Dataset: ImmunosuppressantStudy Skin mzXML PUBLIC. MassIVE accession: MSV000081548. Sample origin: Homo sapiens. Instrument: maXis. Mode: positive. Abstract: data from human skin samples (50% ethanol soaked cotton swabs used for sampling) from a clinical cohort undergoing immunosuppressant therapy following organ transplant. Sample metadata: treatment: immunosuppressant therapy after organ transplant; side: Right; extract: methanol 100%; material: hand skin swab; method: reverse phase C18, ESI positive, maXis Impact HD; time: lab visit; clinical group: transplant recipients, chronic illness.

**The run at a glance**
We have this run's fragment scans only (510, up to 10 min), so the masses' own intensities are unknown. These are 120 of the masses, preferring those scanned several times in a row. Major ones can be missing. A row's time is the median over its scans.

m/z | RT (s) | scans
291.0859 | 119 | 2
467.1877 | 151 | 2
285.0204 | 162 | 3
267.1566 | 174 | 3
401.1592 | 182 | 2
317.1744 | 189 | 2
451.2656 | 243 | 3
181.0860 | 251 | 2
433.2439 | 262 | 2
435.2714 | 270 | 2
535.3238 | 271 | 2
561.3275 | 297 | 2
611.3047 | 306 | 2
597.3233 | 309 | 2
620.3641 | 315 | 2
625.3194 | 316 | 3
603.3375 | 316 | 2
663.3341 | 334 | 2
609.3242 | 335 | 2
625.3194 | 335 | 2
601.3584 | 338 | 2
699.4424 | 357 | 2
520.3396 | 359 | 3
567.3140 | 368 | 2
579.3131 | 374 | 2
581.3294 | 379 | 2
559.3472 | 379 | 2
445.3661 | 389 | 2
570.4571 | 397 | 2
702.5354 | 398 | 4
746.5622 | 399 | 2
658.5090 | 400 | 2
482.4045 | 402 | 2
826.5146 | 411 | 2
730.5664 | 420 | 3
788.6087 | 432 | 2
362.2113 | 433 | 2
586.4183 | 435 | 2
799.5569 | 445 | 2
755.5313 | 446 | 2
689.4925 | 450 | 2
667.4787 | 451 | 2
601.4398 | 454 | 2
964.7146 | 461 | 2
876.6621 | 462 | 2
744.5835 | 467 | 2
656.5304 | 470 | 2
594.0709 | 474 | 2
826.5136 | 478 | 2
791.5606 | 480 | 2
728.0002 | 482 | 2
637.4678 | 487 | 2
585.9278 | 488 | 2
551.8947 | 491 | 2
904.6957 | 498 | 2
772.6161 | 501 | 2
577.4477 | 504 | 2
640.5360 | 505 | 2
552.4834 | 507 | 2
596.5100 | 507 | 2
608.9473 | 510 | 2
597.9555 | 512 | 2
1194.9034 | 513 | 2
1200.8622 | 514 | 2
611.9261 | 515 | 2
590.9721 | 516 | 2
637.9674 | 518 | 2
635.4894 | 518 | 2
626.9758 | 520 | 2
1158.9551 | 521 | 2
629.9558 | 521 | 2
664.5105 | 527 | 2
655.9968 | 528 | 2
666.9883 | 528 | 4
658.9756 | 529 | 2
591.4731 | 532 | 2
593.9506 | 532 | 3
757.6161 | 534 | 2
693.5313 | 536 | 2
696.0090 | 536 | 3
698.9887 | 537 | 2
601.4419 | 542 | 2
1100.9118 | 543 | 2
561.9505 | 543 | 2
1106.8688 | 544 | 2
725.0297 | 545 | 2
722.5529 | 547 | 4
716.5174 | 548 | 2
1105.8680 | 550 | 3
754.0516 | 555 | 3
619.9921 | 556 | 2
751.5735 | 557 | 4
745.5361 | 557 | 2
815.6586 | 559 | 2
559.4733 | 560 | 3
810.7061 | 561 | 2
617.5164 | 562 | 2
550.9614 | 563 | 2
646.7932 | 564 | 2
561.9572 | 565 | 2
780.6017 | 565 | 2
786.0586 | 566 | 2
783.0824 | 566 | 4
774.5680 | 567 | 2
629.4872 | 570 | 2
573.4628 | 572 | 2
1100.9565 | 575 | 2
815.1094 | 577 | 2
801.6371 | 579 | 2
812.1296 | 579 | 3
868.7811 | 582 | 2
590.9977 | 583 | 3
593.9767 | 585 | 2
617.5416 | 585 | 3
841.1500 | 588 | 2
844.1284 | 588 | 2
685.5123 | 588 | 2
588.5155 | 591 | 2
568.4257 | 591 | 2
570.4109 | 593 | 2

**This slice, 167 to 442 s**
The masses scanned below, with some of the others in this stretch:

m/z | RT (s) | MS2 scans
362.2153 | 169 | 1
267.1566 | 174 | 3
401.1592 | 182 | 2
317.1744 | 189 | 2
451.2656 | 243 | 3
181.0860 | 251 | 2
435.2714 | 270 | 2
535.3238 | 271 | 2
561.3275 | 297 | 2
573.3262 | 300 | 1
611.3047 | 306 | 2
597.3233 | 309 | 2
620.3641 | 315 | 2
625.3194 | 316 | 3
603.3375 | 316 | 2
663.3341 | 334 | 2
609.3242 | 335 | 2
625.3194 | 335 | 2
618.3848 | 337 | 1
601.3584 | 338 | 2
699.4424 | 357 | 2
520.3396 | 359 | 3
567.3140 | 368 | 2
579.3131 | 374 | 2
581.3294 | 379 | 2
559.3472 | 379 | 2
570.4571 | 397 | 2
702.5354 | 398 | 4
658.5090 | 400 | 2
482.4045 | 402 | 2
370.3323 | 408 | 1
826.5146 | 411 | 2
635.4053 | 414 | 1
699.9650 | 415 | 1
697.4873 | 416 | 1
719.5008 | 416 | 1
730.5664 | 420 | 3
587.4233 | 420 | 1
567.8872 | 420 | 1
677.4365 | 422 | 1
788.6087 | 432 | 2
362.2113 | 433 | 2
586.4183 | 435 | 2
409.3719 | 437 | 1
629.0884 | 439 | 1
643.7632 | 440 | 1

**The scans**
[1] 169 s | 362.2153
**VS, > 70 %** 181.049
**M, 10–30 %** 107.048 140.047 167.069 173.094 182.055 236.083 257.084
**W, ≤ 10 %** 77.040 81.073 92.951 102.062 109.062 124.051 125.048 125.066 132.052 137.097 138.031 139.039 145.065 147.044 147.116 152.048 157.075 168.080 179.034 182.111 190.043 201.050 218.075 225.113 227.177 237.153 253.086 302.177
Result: Fragments with one fitting formula: 137.097 C9H13O+. Formula: undetermined. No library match.

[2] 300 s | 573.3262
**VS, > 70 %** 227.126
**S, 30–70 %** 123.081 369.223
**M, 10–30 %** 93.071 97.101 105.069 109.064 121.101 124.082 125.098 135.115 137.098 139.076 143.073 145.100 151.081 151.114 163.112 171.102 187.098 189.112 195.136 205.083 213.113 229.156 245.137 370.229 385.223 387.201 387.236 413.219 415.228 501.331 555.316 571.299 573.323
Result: Neutral losses: H2O to 555.316. Fragments with one fitting formula: 163.112 C11H15O+, 123.081 C8H11O+, 121.101 C9H13+, 97.101 C7H13+, 93.071 C7H9+. Formula: undetermined. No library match.

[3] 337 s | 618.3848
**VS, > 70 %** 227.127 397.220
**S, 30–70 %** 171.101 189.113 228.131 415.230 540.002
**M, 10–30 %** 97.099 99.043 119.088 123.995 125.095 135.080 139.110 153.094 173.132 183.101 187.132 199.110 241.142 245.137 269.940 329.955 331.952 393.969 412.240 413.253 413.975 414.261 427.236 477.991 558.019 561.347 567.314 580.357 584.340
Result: Ion formula probably C31H56NO11+.

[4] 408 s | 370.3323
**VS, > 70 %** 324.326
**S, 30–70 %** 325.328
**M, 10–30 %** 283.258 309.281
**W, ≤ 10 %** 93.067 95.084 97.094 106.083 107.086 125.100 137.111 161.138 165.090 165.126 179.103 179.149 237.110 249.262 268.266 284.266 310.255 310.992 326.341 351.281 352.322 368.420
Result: The ion is C22H44NO3+. Estimated probability 0.99.
Annotated peaks:
107.086 = C8H11+
165.090 = C10H13O2+
309.281 = C20H37O2+
324.326 = C21H42NO+
326.341 = C21H44NO+
352.322 = C22H42NO2+

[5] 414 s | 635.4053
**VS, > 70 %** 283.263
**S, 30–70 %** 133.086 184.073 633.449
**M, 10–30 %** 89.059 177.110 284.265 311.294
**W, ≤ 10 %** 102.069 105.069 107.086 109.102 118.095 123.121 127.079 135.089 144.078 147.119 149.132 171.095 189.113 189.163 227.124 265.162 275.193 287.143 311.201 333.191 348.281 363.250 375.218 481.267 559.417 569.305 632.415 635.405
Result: Fragments with one fitting formula: 149.132 C11H17+, 133.086 C6H13O3+, 107.086 C8H11+, 89.059 C4H9O2+. Possible markers: 133.086 (polyethylene glycol unit). Formula: undetermined. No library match.

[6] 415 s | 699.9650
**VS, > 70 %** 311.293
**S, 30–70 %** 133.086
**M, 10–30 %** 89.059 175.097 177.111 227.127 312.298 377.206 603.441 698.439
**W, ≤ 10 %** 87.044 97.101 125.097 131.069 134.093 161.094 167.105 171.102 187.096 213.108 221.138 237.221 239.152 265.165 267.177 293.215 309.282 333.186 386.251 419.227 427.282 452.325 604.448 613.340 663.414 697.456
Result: Fragments with one fitting formula: 125.097 C8H13O+, 97.101 C7H13+, 89.059 C4H9O2+, 87.044 C4H7O2+. Formula: undetermined. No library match.

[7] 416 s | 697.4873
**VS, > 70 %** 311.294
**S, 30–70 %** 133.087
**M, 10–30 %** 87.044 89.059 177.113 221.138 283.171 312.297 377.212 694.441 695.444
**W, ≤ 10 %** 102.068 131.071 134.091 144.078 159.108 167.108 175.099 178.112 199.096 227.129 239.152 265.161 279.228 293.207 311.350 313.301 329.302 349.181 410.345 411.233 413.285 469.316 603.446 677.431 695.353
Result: Ion formula probably C39H69O10+. Estimated probability 0.67.
Annotated peaks:
87.044 = C4H7O2+
131.071 = C6H11O3+
167.108 = C10H15O2+
199.096 = C10H15O4+
283.171 = C19H23O2+
311.294 = C20H39O2+
349.181 = C23H25O3+
377.212 = C25H29O3+
469.316 = C26H45O7+
603.446 = C33H63O9+

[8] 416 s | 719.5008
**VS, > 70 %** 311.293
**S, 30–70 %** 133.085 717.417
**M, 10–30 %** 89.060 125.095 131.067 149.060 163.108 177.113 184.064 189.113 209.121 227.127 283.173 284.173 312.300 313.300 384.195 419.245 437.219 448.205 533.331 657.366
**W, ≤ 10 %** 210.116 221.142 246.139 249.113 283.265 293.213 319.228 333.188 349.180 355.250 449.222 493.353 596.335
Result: Ion formula probably C42H72O7P+. This ion alone may not settle the call. Estimated probability 0.54.
Annotated peaks:
125.095 = C8H13O+
149.060 = C9H9O2+
189.113 = C9H17O4+
227.127 = C12H19O4+
249.113 = C14H17O4+
283.265 = C18H35O2+
293.213 = C18H29O3+
311.293 = C20H39O2+
319.228 = C20H31O3+
349.180 = C23H25O3+

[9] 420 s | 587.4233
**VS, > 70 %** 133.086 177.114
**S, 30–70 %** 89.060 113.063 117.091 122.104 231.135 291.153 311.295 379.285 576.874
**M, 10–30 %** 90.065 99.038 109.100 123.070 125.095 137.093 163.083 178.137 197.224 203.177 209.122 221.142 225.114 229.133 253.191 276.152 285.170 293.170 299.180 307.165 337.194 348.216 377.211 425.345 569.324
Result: Fragments with one fitting formula: 133.086 C6H13O3+, 89.060 C4H9O2+. Possible markers: 133.086 (polyethylene glycol unit), 89.060 (polyethylene glycol unit). Formula: undetermined. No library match.

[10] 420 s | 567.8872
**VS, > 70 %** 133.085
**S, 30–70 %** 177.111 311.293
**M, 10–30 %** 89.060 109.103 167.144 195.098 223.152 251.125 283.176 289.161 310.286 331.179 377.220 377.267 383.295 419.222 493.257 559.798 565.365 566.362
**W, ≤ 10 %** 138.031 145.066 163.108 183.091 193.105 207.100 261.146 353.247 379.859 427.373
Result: Fragments with one fitting formula: 167.144 C11H19O+, 89.060 C4H9O2+. Possible markers: 89.060 (polyethylene glycol unit). Formula: undetermined. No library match.

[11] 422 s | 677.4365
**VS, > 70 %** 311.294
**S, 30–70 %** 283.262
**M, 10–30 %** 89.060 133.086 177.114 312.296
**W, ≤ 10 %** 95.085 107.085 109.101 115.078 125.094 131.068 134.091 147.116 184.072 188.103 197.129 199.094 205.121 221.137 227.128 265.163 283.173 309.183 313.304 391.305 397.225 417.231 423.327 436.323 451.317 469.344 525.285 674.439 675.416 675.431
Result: Fragments with one fitting formula: 147.116 C11H15+, 109.101 C8H13+, 107.085 C8H11+, 89.060 C4H9O2+. Possible markers: 89.060 (polyethylene glycol unit). Formula: undetermined. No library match.

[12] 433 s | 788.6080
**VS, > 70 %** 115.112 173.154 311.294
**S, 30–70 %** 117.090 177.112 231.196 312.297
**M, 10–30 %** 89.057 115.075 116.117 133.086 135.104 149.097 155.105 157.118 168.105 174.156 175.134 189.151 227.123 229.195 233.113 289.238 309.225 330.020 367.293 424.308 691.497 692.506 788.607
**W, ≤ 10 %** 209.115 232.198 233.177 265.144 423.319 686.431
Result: Ion formula probably C40H86NO13+. Estimated probability 0.56.
Annotated peaks:
115.075 = C6H11O2+
115.112 = C7H15O+
117.090 = C6H13O2+
133.086 = C6H13O3+
149.097 = C10H13O+
173.154 = C10H21O2+
177.112 = C8H17O4+
189.151 = C13H19N+•
229.195 = C17H25+
231.196 = C13H27O3+
233.177 = C15H23NO+•
265.144 = C15H21O4+
289.238 = C16H33O4+
311.294 = C20H39O2+
424.308 = C24H42NO5+
788.607 = C40H86NO13+ (precursor)
Ranked candidates for C40H82O13 [M+NH4]+:
CCCCCCCCCCCCCCCCOCCOCCOCCOCCOCCOCCOCCOCCOCCOCCOCCOCCO: 15%
CCCCOCC(C)OCC(C)OCC(C)OCC(C)OCC(C)OCC(C)OCC(C)OCC(C)OCC(C)OCC(C)OCC(C)OCC(C)O: 8%
CCCCOCCCOCCCOCCCOCCCOCCCOCCCOCCCOCCCOCCCOCCCOCCCOCCCO: 6%
other: 71%

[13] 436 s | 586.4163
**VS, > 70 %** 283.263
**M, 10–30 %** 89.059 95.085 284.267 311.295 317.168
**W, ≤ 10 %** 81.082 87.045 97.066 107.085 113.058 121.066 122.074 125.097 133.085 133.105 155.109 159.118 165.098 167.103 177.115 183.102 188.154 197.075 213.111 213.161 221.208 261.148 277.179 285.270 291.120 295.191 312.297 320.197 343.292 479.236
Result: Ion formula probably C28H60NO11+. The call may need more than this one scan. Estimated probability 0.61.
Annotated peaks:
87.045 = C4H7O2+
95.085 = C7H11+
107.085 = C8H11+
121.066 = C8H9O+
125.097 = C8H13O+
159.118 = C12H15+
183.102 = C10H15O3+
213.111 = C11H17O4+
261.148 = C16H21O3+
277.179 = C17H25O3+
283.263 = C18H35O2+
295.191 = C17H27O4+
311.295 = C20H39O2+
Ranked candidates for C28H56O11 [M+NH4]+:
CCCCCCCCCC(=O)OCCOCCOCCOCCOCCOCCOCCOCCOCCO: 39%
other: 61%

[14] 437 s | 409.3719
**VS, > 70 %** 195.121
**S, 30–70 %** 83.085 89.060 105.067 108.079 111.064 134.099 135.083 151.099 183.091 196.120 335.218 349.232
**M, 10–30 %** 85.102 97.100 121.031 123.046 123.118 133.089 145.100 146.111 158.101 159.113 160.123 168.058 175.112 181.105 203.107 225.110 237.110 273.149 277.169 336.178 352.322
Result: Fragments with one fitting formula: 89.060 C4H9O2+, 85.102 C6H13+, 83.085 C6H11+. Possible markers: 89.060 (polyethylene glycol unit). Formula: undetermined. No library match.

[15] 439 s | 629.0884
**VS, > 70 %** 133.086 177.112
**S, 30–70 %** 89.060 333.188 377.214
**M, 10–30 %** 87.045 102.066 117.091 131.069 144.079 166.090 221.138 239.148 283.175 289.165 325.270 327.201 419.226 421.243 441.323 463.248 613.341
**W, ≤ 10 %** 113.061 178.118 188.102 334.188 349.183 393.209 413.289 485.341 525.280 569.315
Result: Fragments with one fitting formula: 102.066 C3H8N3O+, 89.060 C4H9O2+, 87.045 C4H7O2+. Possible markers: 89.060 (polyethylene glycol unit). Formula: undetermined. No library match.

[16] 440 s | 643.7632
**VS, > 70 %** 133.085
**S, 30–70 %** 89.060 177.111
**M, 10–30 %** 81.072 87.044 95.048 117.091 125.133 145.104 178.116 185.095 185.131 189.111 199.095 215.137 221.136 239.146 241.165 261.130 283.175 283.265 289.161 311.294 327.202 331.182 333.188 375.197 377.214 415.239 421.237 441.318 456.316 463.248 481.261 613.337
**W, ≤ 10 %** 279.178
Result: Fragments with one fitting formula: 125.133 C9H17+, 89.060 C4H9O2+, 87.044 C4H7O2+. Possible markers: 89.060 (polyethylene glycol unit). Formula: undetermined. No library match.

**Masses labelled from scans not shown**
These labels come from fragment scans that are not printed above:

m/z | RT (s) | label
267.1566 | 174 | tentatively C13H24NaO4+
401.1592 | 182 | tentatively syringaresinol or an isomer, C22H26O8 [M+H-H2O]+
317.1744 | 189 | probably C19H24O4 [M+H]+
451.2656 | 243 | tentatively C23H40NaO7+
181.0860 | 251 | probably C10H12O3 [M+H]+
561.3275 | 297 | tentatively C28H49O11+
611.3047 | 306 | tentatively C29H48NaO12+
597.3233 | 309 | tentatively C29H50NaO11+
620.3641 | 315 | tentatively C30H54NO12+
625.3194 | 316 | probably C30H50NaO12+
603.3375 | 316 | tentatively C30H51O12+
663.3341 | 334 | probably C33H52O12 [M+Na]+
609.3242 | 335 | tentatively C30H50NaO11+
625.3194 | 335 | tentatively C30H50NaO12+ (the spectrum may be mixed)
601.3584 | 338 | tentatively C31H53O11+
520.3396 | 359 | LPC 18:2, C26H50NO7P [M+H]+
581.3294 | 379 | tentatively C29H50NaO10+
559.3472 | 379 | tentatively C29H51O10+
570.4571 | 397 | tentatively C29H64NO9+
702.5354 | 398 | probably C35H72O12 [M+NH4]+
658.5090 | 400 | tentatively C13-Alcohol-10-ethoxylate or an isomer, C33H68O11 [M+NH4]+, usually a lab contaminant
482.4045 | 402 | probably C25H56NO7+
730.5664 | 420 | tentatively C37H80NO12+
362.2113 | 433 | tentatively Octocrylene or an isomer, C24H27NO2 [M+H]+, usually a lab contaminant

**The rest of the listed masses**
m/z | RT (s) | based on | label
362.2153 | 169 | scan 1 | unknown
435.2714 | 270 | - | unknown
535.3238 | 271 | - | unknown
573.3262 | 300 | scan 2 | unknown
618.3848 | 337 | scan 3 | tentatively C31H56NO11+
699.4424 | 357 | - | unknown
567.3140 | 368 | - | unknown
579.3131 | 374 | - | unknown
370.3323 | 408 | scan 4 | C22H44NO3+
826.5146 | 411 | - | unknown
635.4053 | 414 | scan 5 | unknown
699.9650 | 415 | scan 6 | unknown
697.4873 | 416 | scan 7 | tentatively C39H69O10+
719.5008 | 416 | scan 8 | tentatively C42H72O7P+
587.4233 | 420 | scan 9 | unknown
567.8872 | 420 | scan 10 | unknown
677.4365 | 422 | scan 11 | unknown
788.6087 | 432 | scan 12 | tentatively C40H86NO13+
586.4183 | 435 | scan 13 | tentatively C28H60NO11+
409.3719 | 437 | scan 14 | unknown
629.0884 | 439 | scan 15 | unknown
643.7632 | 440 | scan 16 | unknown